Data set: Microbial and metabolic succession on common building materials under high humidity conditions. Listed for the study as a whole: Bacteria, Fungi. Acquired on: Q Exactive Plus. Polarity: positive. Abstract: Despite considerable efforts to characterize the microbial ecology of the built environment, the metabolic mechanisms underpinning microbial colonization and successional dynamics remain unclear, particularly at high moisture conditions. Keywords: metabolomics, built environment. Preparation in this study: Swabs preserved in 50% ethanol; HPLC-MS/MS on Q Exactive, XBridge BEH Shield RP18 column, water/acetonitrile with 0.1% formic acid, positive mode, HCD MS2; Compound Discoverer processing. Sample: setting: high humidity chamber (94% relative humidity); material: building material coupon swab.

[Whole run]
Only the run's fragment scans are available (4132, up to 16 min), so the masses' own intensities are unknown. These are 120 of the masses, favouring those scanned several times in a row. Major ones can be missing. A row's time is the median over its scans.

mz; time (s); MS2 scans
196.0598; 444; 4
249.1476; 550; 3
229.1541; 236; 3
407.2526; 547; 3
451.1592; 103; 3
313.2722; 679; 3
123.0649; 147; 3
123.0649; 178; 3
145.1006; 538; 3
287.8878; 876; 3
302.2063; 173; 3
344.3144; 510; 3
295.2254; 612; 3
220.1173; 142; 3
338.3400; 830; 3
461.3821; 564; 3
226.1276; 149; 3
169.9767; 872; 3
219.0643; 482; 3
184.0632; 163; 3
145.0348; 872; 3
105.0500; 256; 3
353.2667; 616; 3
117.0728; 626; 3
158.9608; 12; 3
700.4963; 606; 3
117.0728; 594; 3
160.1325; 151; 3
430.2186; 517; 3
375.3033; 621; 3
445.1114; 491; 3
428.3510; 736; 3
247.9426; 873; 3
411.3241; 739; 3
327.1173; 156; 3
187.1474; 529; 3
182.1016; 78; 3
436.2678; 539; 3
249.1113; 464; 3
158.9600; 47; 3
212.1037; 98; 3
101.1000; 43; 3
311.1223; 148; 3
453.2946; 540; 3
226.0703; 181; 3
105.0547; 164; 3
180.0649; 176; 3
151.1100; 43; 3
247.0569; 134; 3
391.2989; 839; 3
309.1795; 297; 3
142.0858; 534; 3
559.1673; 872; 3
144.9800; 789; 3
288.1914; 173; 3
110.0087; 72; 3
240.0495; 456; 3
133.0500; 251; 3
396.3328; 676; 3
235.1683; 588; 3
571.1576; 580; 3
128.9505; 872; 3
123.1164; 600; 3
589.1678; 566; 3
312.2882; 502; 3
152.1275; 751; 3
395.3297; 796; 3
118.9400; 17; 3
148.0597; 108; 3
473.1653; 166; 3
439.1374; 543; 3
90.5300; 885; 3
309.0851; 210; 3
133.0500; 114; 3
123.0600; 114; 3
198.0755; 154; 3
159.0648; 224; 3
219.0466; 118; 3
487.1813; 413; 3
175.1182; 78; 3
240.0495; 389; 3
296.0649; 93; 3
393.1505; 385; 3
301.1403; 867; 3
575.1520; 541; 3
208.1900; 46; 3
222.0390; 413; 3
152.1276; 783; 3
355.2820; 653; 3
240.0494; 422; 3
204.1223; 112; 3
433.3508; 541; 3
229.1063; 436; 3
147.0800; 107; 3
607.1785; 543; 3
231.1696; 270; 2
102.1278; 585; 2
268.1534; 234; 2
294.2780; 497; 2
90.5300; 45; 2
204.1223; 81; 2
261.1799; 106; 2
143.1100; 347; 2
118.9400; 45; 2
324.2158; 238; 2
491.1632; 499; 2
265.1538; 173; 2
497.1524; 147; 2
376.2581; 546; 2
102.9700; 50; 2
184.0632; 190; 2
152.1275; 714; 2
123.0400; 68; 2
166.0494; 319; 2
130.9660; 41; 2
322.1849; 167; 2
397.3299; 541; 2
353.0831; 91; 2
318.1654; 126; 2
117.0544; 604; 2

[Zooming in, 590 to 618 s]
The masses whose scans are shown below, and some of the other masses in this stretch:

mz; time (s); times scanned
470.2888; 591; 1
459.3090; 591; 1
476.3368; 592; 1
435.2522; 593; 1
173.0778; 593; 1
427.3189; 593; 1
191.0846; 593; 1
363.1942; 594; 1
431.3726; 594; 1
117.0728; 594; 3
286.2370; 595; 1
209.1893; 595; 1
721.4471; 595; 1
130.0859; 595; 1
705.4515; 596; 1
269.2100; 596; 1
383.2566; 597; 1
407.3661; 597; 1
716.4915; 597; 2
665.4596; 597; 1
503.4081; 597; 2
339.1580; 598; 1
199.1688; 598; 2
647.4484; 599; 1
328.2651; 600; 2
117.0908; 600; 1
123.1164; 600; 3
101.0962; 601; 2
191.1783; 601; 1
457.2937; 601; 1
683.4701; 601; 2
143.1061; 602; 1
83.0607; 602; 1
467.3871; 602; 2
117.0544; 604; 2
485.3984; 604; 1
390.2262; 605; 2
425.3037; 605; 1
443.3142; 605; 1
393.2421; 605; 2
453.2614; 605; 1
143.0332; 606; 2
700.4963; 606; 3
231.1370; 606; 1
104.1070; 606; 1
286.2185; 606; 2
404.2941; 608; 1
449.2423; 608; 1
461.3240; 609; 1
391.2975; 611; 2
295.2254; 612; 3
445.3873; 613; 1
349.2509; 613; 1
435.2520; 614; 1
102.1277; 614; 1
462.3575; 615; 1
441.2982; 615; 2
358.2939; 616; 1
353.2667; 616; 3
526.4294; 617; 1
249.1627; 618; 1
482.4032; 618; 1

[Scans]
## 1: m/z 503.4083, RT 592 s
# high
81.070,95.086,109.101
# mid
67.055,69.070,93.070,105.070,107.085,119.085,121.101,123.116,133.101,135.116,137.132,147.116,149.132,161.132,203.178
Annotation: The ion is C32H55O4+. Likely class: Prenol lipids.
Peak assignments:
- 67.055 C5H7+
- 69.070 C5H9+
- 81.070 C6H9+
- 93.070 C7H9+
- 95.086 C7H11+
- 105.070 C8H9+
- 107.085 C8H11+
- 109.101 C8H13+
- 119.085 C9H11+
- 121.101 C9H13+
- 123.116 C9H15+
- 133.101 C10H13+
- 135.116 C10H15+
- 137.132 C10H17+
- 147.116 C11H15+
- 149.132 C11H17+
- 161.132 C12H17+
- 203.178 C15H23+

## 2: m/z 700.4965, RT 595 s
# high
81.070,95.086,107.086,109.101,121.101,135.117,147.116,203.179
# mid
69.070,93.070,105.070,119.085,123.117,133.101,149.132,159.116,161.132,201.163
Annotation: Ion C38H70NO10+, likely [M+NH4]+ of C38H66O10; structure open. Likely class: Prenol lipids.
Peak assignments:
- 69.070 C5H9+
- 81.070 C6H9+
- 93.070 C7H9+
- 95.086 C7H11+
- 105.070 C8H9+
- 107.086 C8H11+
- 109.101 C8H13+
- 119.085 C9H11+
- 121.101 C9H13+
- 123.117 C9H15+
- 133.101 C10H13+
- 135.117 C10H15+
- 147.116 C11H15+
- 149.132 C11H17+
- 159.116 C12H15+
- 161.132 C12H17+
- 201.163 C15H21+
- 203.179 C15H23+

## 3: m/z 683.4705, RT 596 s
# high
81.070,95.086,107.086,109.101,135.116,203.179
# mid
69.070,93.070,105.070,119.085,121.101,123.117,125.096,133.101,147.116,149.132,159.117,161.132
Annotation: Appears at about the same time as scan 2, and the two masses fit one molecule, C38H66O10, as [M+NH4]+ there and [M+H]+ here. So this ion is probably C38H67O10+.
Peak assignments:
- 69.070 C5H9+
- 81.070 C6H9+
- 93.070 C7H9+
- 95.086 C7H11+
- 105.070 C8H9+
- 107.086 C8H11+
- 109.101 C8H13+
- 119.085 C9H11+
- 121.101 C9H13+
- 123.117 C9H15+
- 125.096 C8H13O+
- 133.101 C10H13+
- 135.116 C10H15+
- 147.116 C11H15+
- 149.132 C11H17+
- 159.117 C12H15+
- 161.132 C12H17+
- 203.179 C15H23+

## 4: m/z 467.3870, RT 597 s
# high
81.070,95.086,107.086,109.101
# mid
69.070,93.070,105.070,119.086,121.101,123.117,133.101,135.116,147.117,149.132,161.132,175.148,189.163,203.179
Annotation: Ion C32H51O2+, likely [M+H]+ of C32H50O2; structure open. Likely class: Prenol lipids.
Peak assignments:
- 69.070 C5H9+
- 81.070 C6H9+
- 93.070 C7H9+
- 95.086 C7H11+
- 105.070 C8H9+
- 107.086 C8H11+
- 109.101 C8H13+
- 119.086 C9H11+
- 121.101 C9H13+
- 123.117 C9H15+
- 133.101 C10H13+
- 135.116 C10H15+
- 147.117 C11H15+
- 149.132 C11H17+
- 161.132 C12H17+
- 175.148 C13H19+
- 189.163 C14H21+
- 203.179 C15H23+

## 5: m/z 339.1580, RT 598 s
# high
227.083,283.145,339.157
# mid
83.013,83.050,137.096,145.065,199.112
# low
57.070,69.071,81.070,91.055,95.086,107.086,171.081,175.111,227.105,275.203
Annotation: Small ions: 137.096 C9H13O+, 107.086 C8H11+, 95.086 C7H11+, 91.055 C7H7+, 83.050 C5H7O+, 83.013 C4H3O2+, 81.070 C6H9+, 69.071 C5H9+, 57.070 C4H9+.

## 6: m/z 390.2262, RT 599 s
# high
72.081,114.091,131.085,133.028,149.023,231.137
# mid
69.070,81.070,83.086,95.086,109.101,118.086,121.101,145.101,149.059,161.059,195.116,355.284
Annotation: The ion is C22H32NO5+.
Peak assignments:
- 69.070 C5H9+
- 72.081 C4H10N+
- 81.070 C6H9+
- 83.086 C6H11+
- 95.086 C7H11+
- 109.101 C8H13+
- 114.091 C6H12NO+
- 118.086 C5H12NO2+
- 121.101 C9H13+
- 131.085 C10H11+
- 133.028 C8H5O2+
- 145.101 C11H13+
- 149.023 C8H5O3+
- 149.059 C9H9O2+
- 161.059 C10H9O2+
- 195.116 C15H15+
- 231.137 C15H19O2+

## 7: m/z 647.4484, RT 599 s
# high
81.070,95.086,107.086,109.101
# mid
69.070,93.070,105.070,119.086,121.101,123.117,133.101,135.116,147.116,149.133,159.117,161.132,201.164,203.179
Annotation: The ion is C38H63O8+. Another ion of the same compound would help confirm this.
Peak assignments:
- 69.070 C5H9+
- 81.070 C6H9+
- 93.070 C7H9+
- 95.086 C7H11+
- 105.070 C8H9+
- 107.086 C8H11+
- 109.101 C8H13+
- 119.086 C9H11+
- 121.101 C9H13+
- 123.117 C9H15+
- 133.101 C10H13+
- 135.116 C10H15+
- 147.116 C11H15+
- 149.133 C11H17+
- 159.117 C12H15+
- 161.132 C12H17+
- 201.164 C15H21+
- 203.179 C15H23+

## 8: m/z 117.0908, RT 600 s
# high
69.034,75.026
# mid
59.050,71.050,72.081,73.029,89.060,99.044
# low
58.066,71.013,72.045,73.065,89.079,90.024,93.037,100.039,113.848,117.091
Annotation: Ion C6H13O2+, likely [M+H]+ of C6H12O2; structure open.
Peak assignments:
- 59.050 C3H7O+ (C3H6O lost)
- 69.034 C4H5O+
- 71.050 C4H7O+ (C2H6O lost)
- 73.029 C3H5O2+ (C3H8 lost)
- 73.065 C4H9O+ (C2H4O lost)
- 89.060 C4H9O2+ (C2H4 lost)
- 117.091 C6H13O2+ precursor

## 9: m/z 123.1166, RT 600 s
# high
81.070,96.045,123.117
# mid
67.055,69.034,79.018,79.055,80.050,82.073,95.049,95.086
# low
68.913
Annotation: The ion is C9H15+.
Peak assignments:
- 67.055 C5H7+ (C4H8 lost)
- 79.055 C6H7+ (C3H8 lost)
- 81.070 C6H9+ (C3H6 lost)
- 95.086 C7H11+ (C2H4 lost)
- 123.117 C9H15+ precursor

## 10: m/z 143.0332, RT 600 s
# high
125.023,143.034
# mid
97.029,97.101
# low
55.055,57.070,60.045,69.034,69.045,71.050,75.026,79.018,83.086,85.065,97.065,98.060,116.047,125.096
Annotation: Ion C6H7O4+, likely [M+H]+ of C6H6O4; structure open.
Peak assignments:
- 55.055 C4H7+ (C2O4 lost)
- 69.034 C4H5O+ (C2H2O3 lost)
- 79.018 C5H3O+ (CH2O2 + H2O lost)
- 97.029 C5H5O2+ (CH2O2 lost)
- 125.023 C6H5O3+ (H2O lost)
- 143.034 C6H7O4+ precursor
Chance of each structure for C6H6O4 [M+H]+:
- 35% 5-hydroxymethyl-2-furancarboxylic acid, O=C(O)c1ccc(CO)o1
- 65% something else

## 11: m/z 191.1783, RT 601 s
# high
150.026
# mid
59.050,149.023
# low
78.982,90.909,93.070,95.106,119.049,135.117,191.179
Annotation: Tentative composition C14H23+. Another ion of the same compound would help confirm this. Some main peaks are unassigned, so the spectrum may be mixed.

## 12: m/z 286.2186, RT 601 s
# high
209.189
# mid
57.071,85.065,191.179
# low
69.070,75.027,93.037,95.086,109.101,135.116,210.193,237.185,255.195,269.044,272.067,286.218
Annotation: Level 4: C16H32NOS+.
Peak assignments:
- 57.071 C4H9+
- 75.027 C3H7S+
- 85.065 C5H9O+
- 109.101 C8H13+
- 135.116 C10H15+
- 191.179 C14H23+
- 209.189 C14H25O+ (C2H7NS lost)
- 286.218 C16H32NOS+ precursor

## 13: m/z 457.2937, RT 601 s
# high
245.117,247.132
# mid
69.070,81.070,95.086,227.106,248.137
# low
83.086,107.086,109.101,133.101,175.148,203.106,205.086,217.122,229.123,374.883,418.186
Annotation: Ion C28H41O5+, likely [M+H]+ of C28H40O5; structure open. Likely class: Naphthopyrans. A better scan would help confirm this.
Peak assignments:
- 69.070 C5H9+
- 81.070 C6H9+
- 83.086 C6H11+
- 95.086 C7H11+
- 107.086 C8H11+
- 109.101 C8H13+
- 133.101 C10H13+
- 175.148 C13H19+
- 203.106 C13H15O2+
- 205.086 C12H13O3+
- 217.122 C14H17O2+
- 227.106 C15H15O2+
- 229.123 C15H17O2+
- 245.117 C15H17O3+
- 247.132 C15H19O3+
Chance of each structure for C28H40O5 [M+H]+:
- 24% Aszonapyrone A, C=C1CCC2C(C)(CCC3C(C)(C)C(OC(C)=O)CCC32C)C1Cc1c(O)cc(C)oc1=O
- 17% Chevalone C, CC(=O)OC1CCC2(C)C(CCC3(C)C4Cc5c(oc(C)cc5=O)OC4(C)CCC32)C1(C)C
- 10% Chevalone B, CC(=O)OC1CCC2(C)C(CCC3(C)C4Cc5c(cc(C)oc5=O)OC4(C)CCC32)C1(C)C
- 6% Sartorypyrone A, C=C1CCC(OC(C)=O)C(C)(C)C1CCC(C)=CCCC(C)=CCc1c(O)cc(C)oc1=O
- 4% sartorypyrone G, C=C1CCC2C(C)(C)C(OC(C)=O)CCC2(C)C1CCC(C)=CCc1c(O)cc(C)oc1=O
- 39% something else

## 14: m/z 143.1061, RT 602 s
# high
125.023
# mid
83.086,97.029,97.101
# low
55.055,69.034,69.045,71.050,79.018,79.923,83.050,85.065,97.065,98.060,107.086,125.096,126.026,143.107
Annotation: Ion C8H15O2+, likely [M+H]+ of C8H14O2; structure open.

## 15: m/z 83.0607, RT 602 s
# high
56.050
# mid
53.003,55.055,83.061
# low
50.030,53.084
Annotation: Ion C4H7N2+, likely [M+H]+ of C4H6N2; structure open.
Peak assignments:
- 56.050 C3H6N+ (HCN lost)
- 83.061 C4H7N2+ precursor
Chance of each structure for C4H6N2 [M+H]+:
- 23% Fomepizole, Cc1cn[nH]c1
- 6% 4-methylimidazole, Cc1cnc[nH]1
- 5% 1-Methylimidazole, Cn1ccnc1
- 4% 2-Methylimidazole, Cc1ncc[nH]1
- 62% something else

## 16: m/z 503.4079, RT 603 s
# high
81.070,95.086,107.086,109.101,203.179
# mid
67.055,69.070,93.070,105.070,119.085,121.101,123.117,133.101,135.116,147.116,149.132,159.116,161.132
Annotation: The ion is C32H55O4+. Likely class: Prenol lipids.
Peak assignments:
- 67.055 C5H7+
- 69.070 C5H9+
- 81.070 C6H9+
- 93.070 C7H9+
- 95.086 C7H11+
- 105.070 C8H9+
- 107.086 C8H11+
- 109.101 C8H13+
- 119.085 C9H11+
- 121.101 C9H13+
- 123.117 C9H15+
- 133.101 C10H13+
- 135.116 C10H15+
- 147.116 C11H15+
- 149.132 C11H17+
- 159.116 C12H15+
- 161.132 C12H17+
- 203.179 C15H23+

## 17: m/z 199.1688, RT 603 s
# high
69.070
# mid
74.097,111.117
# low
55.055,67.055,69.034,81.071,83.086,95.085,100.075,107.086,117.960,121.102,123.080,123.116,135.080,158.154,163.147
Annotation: Ion C12H23O2+, likely [M+H]+ of C12H22O2; structure open.
Peak assignments:
- 55.055 C4H7+
- 69.034 C4H5O+
- 69.070 C5H9+
- 83.086 C6H11+
- 95.085 C7H11+
- 111.117 C8H15+ (C4H8O2 lost)
- 123.116 C9H15+ (C3H8O2 lost)
- 163.147 C12H19+ (2 H2O lost)

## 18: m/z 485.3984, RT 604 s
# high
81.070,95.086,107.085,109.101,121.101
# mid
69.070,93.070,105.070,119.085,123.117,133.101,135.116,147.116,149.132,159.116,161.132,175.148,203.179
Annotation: Ion C32H53O3+, likely [M+H]+ of C32H52O3; structure open. Likely class: Prenol lipids.
Peak assignments:
- 69.070 C5H9+
- 81.070 C6H9+
- 93.070 C7H9+
- 95.086 C7H11+
- 105.070 C8H9+
- 107.085 C8H11+
- 109.101 C8H13+
- 119.085 C9H11+
- 121.101 C9H13+
- 123.117 C9H15+
- 133.101 C10H13+
- 135.116 C10H15+
- 147.116 C11H15+
- 149.132 C11H17+
- 159.116 C12H15+
- 161.132 C12H17+
- 175.148 C13H19+
- 203.179 C15H23+
Chance of each structure for C32H52O3 [M+H]+:
- 7% CC(=O)OC1CCC2(C)C(CCC3(C)C2CCC2C4C5OCC4(CCC5(C)C)CCC23C)C1(C)C
- 6% CC(=O)OC1CCC2(C)C3=C(CCC2C1(C)C)C1(C)CCC(C(C)CCC(=O)C(C)C)C1(C)CC3
- 3% CC(=O)OC1CCC23CC24CCC2(C)C(C(C)CCC(=O)C(C)C)CCC2(C)C4CCC3C1(C)C
- 3% CC(=O)OC1CC(C)(C)C2CCC3(C)C(CCC4C5C6OCC5(CCC6(C)C)CCC43C)C2(C)C1
- 81% something else

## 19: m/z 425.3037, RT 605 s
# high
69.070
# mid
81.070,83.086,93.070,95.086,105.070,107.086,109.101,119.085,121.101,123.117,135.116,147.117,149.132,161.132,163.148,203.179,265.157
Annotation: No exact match. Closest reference: Ergosterol peroxide, CC(C)C(C)C=CC(C)C1CCC2C1(C)CCC1C23C=CC2(CC(O)CCC12C)OO3 ([M+H]+ 429.3363), shifted by -4.0313 (-H4). (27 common, 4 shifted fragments) So [M+H]+ of C28H40O3. The link is tentative.
Peak assignments:
- 69.070 C5H9+
- 81.070 C6H9+
- 83.086 C6H11+
- 93.070 C7H9+
- 95.086 C7H11+
- 105.070 C8H9+
- 107.086 C8H11+
- 109.101 C8H13+
- 119.085 C9H11+
- 121.101 C9H13+
- 123.117 C9H15+
- 135.116 C10H15+
- 147.117 C11H15+
- 149.132 C11H17+
- 161.132 C12H17+
- 163.148 C12H19+
- 265.157 C19H21O+

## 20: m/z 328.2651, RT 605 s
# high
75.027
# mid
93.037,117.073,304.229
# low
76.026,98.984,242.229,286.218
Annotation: Precursor loses C3H6 to 286.218. Tentative formulas, best first: C19H38NOS+, score 0.47.

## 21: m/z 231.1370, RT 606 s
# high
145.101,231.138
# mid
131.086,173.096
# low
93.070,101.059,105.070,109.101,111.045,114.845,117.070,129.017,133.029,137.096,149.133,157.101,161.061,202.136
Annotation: The ion is C15H19O2+.
Peak assignments:
- 93.070 C7H9+
- 101.059 C5H9O2+
- 105.070 C8H9+
- 109.101 C8H13+
- 111.045 C6H7O2+
- 117.070 C9H9+
- 131.086 C10H11+
- 133.029 C8H5O2+ (C7H14 lost)
- 137.096 C9H13O+ (C6H6O lost)
- 145.101 C11H13+ (C4H6O2 lost)
- 149.133 C11H17+ (C4H2O2 lost)
- 157.101 C12H13+ (C3H6O2 lost)
- 161.061 C10H9O2+ (C5H10 lost)
- 173.096 C12H13O+ (C3H6O lost)
- 231.138 C15H19O2+ precursor

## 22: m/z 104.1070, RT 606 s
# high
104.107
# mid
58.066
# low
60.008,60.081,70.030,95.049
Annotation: [M]+ of C5H14NO; a weak lead is Choline, C[N+](C)(C)CCO or something close to it. Likely class: Organonitrogen compounds.
Peak assignments:
- 58.066 C3H8N+ (C2H6O lost)
- 60.081 C3H10N+ (C2H4O lost)
- 104.107 C5H14NO+ precursor
Chance of each structure for C5H14NO [M]+:
- 49% Choline, C[N+](C)(C)CCO
- 51% something else

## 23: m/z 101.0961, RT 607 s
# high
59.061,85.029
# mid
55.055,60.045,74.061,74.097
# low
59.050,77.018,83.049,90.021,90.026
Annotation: Tentative composition C6H13O+. Some main peaks are unassigned, so the spectrum may be mixed.

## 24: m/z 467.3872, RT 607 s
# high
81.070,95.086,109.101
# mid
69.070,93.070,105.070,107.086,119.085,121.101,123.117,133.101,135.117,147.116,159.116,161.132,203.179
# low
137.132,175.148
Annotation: Elutes with scan 18, and the two masses fit one molecule, C32H52O3, as [M+H]+ there and [M+H-H2O]+ here. So this ion is probably C32H51O2+.
Peak assignments:
- 69.070 C5H9+
- 81.070 C6H9+
- 93.070 C7H9+
- 95.086 C7H11+
- 105.070 C8H9+
- 107.086 C8H11+
- 109.101 C8H13+
- 119.085 C9H11+
- 121.101 C9H13+
- 123.117 C9H15+
- 133.101 C10H13+
- 135.117 C10H15+
- 137.132 C10H17+
- 147.116 C11H15+
- 159.116 C12H15+
- 161.132 C12H17+
- 175.148 C13H19+
- 203.179 C15H23+

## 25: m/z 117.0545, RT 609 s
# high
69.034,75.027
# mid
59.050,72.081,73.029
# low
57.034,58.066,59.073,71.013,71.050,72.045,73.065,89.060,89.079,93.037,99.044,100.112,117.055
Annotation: Ion C5H9O3+, likely [M+H]+ of C5H8O3; structure open.
Peak assignments:
- 57.034 C3H5O+ (C2H4O2 lost)
- 59.050 C3H7O+ (C2H2O2 lost)
- 69.034 C4H5O+ (CH4O2 lost)
- 71.013 C3H3O2+ (C2H6O lost)
- 71.050 C4H7O+ (CH2O2 lost)
- 73.029 C3H5O2+ (C2H4O lost)
- 73.065 C4H9O+ (CO2 lost)
- 89.060 C4H9O2+ (CO lost)
- 99.044 C5H7O2+ (H2O lost)
- 117.055 C5H9O3+ precursor

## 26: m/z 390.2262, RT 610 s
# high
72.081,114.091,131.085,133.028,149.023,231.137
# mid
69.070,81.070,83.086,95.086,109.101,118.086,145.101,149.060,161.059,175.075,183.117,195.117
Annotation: The ion is C22H32NO5+. Likely class: Naphthofurans.
Peak assignments:
- 69.070 C5H9+
- 72.081 C4H10N+
- 81.070 C6H9+
- 83.086 C6H11+
- 95.086 C7H11+
- 109.101 C8H13+
- 114.091 C6H12NO+
- 118.086 C5H12NO2+
- 131.085 C10H11+
- 133.028 C8H5O2+
- 145.101 C11H13+
- 149.023 C8H5O3+
- 149.060 C9H9O2+
- 161.059 C10H9O2+
- 175.075 C11H11O2+
- 183.117 C14H15+
- 195.117 C15H15+
- 231.137 C15H19O2+

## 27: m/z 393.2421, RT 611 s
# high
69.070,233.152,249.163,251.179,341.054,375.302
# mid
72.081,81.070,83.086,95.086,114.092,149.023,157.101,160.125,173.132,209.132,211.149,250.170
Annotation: Small ions: 173.132 C13H17+, 157.101 C12H13+, 114.092 C6H12NO+, 95.086 C7H11+, 83.086 C6H11+, 81.070 C6H9+, 72.081 C4H10N+, 69.070 C5H9+.

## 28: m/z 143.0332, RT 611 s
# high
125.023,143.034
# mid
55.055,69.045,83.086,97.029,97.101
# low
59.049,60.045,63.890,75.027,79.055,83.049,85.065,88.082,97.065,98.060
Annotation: Ion C6H7O4+, likely [M+H]+ of C6H6O4; structure open.
Peak assignments:
- 55.055 C4H7+ (C2O4 lost)
- 97.029 C5H5O2+ (CH2O2 lost)
- 125.023 C6H5O3+ (H2O lost)
- 143.034 C6H7O4+ precursor
Chance of each structure for C6H6O4 [M+H]+:
- 34% 5-hydroxymethyl-2-furancarboxylic acid, O=C(O)c1ccc(CO)o1
- 66% something else

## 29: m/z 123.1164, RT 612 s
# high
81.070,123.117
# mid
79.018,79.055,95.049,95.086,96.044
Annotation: The ion is C9H15+.
Peak assignments:
- 79.055 C6H7+ (C3H8 lost)
- 81.070 C6H9+ (C3H6 lost)
- 95.086 C7H11+ (C2H4 lost)
- 123.117 C9H15+ precursor

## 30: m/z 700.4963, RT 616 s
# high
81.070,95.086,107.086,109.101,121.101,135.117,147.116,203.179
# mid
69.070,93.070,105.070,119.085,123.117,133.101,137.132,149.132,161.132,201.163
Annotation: Ion C38H70NO10+, likely [M+NH4]+ of C38H66O10; structure open. Likely class: Prenol lipids.
Peak assignments:
- 69.070 C5H9+
- 81.070 C6H9+
- 93.070 C7H9+
- 95.086 C7H11+
- 105.070 C8H9+
- 107.086 C8H11+
- 109.101 C8H13+
- 119.085 C9H11+
- 121.101 C9H13+
- 123.117 C9H15+
- 133.101 C10H13+
- 135.117 C10H15+
- 137.132 C10H17+
- 147.116 C11H15+
- 149.132 C11H17+
- 161.132 C12H17+
- 201.163 C15H21+
- 203.179 C15H23+

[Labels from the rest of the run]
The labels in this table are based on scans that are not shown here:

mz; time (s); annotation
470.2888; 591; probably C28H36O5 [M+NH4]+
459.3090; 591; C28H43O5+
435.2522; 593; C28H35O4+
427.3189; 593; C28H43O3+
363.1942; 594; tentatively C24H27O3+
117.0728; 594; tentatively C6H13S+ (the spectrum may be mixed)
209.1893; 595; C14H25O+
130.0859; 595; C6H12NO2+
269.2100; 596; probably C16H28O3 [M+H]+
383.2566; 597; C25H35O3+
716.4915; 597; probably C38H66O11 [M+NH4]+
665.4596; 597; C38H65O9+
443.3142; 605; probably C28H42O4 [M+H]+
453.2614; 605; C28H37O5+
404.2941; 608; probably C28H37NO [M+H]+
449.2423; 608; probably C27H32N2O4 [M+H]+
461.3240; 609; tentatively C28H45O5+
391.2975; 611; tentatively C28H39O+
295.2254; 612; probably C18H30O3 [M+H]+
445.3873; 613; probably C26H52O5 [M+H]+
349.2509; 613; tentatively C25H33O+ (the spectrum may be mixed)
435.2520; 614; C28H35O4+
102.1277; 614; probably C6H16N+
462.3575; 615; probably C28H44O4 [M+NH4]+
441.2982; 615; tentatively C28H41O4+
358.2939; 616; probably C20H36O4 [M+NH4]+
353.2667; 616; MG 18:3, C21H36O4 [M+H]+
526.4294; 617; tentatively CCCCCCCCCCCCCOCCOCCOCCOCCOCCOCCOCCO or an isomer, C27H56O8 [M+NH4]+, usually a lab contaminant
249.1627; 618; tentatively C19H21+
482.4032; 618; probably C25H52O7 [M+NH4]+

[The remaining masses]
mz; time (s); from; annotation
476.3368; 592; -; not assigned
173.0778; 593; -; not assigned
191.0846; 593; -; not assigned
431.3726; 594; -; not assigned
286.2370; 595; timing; probably [M+NH4]+ of the molecule that gives 269.2100 (C16H28O3)
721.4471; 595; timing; probably [M+Na]+ of the molecule that gives 716.4915 (C38H66O11)
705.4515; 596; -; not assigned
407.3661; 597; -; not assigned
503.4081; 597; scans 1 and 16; C32H55O4+
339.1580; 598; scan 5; not assigned
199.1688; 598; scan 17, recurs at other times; probably C12H22O2 [M+H]+ (perhaps background, or a peak's tail)
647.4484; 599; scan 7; probably C38H63O8+
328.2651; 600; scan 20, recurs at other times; not assigned (perhaps background, or a peak's tail)
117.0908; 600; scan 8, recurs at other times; probably C6H12O2 [M+H]+ (perhaps background, or a peak's tail)
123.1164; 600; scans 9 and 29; C9H15+
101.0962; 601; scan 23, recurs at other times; tentatively C6H13O+ (the spectrum may be mixed) (perhaps background, or a peak's tail)
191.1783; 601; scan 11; tentatively C14H23+ (the spectrum may be mixed)
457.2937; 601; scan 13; probably C28H40O5 [M+H]+
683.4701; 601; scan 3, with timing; probably [M+H]+ of the molecule that gives 700.4963 (C38H66O10)
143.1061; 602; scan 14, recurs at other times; probably C8H14O2 [M+H]+ (perhaps background, or a peak's tail)
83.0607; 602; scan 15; probably C4H6N2 [M+H]+
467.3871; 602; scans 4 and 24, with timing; probably [M+H-H2O]+ of the molecule that gives 485.3984 (C32H52O3)
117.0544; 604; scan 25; probably C5H8O3 [M+H]+
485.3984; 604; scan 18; probably C32H52O3 [M+H]+
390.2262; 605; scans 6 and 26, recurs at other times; C22H32NO5+ (perhaps background, or a peak's tail)
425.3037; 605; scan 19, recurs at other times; probably C28H40O3 [M+H]+ (perhaps background, or a peak's tail)
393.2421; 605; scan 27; not assigned
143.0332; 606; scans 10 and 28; probably C6H6O4 [M+H]+
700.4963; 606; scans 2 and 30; probably C38H66O10 [M+NH4]+
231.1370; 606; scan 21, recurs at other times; C15H19O2+ (perhaps background, or a peak's tail)
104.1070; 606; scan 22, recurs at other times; tentatively Choline or an isomer, C5H14NO [M]+ (perhaps background, or a peak's tail)
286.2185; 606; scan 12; C16H32NOS+

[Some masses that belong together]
- At 596 s, 2 masses probably come from one molecule, C16H28O3: 269.2100 [M+H]+ and 286.2370 [M+NH4]+.
- At 597 s, 2 masses probably come from one molecule, C38H66O11: 716.4915 [M+NH4]+ and 721.4471 [M+Na]+.
- At 604 s, 2 masses probably come from one molecule, C32H52O3: 485.3984 [M+H]+ and 467.3871 [M+H-H2O]+.
- At 606 s, 2 masses probably come from one molecule, C38H66O10: 700.4963 [M+NH4]+ and 683.4701 [M+H]+.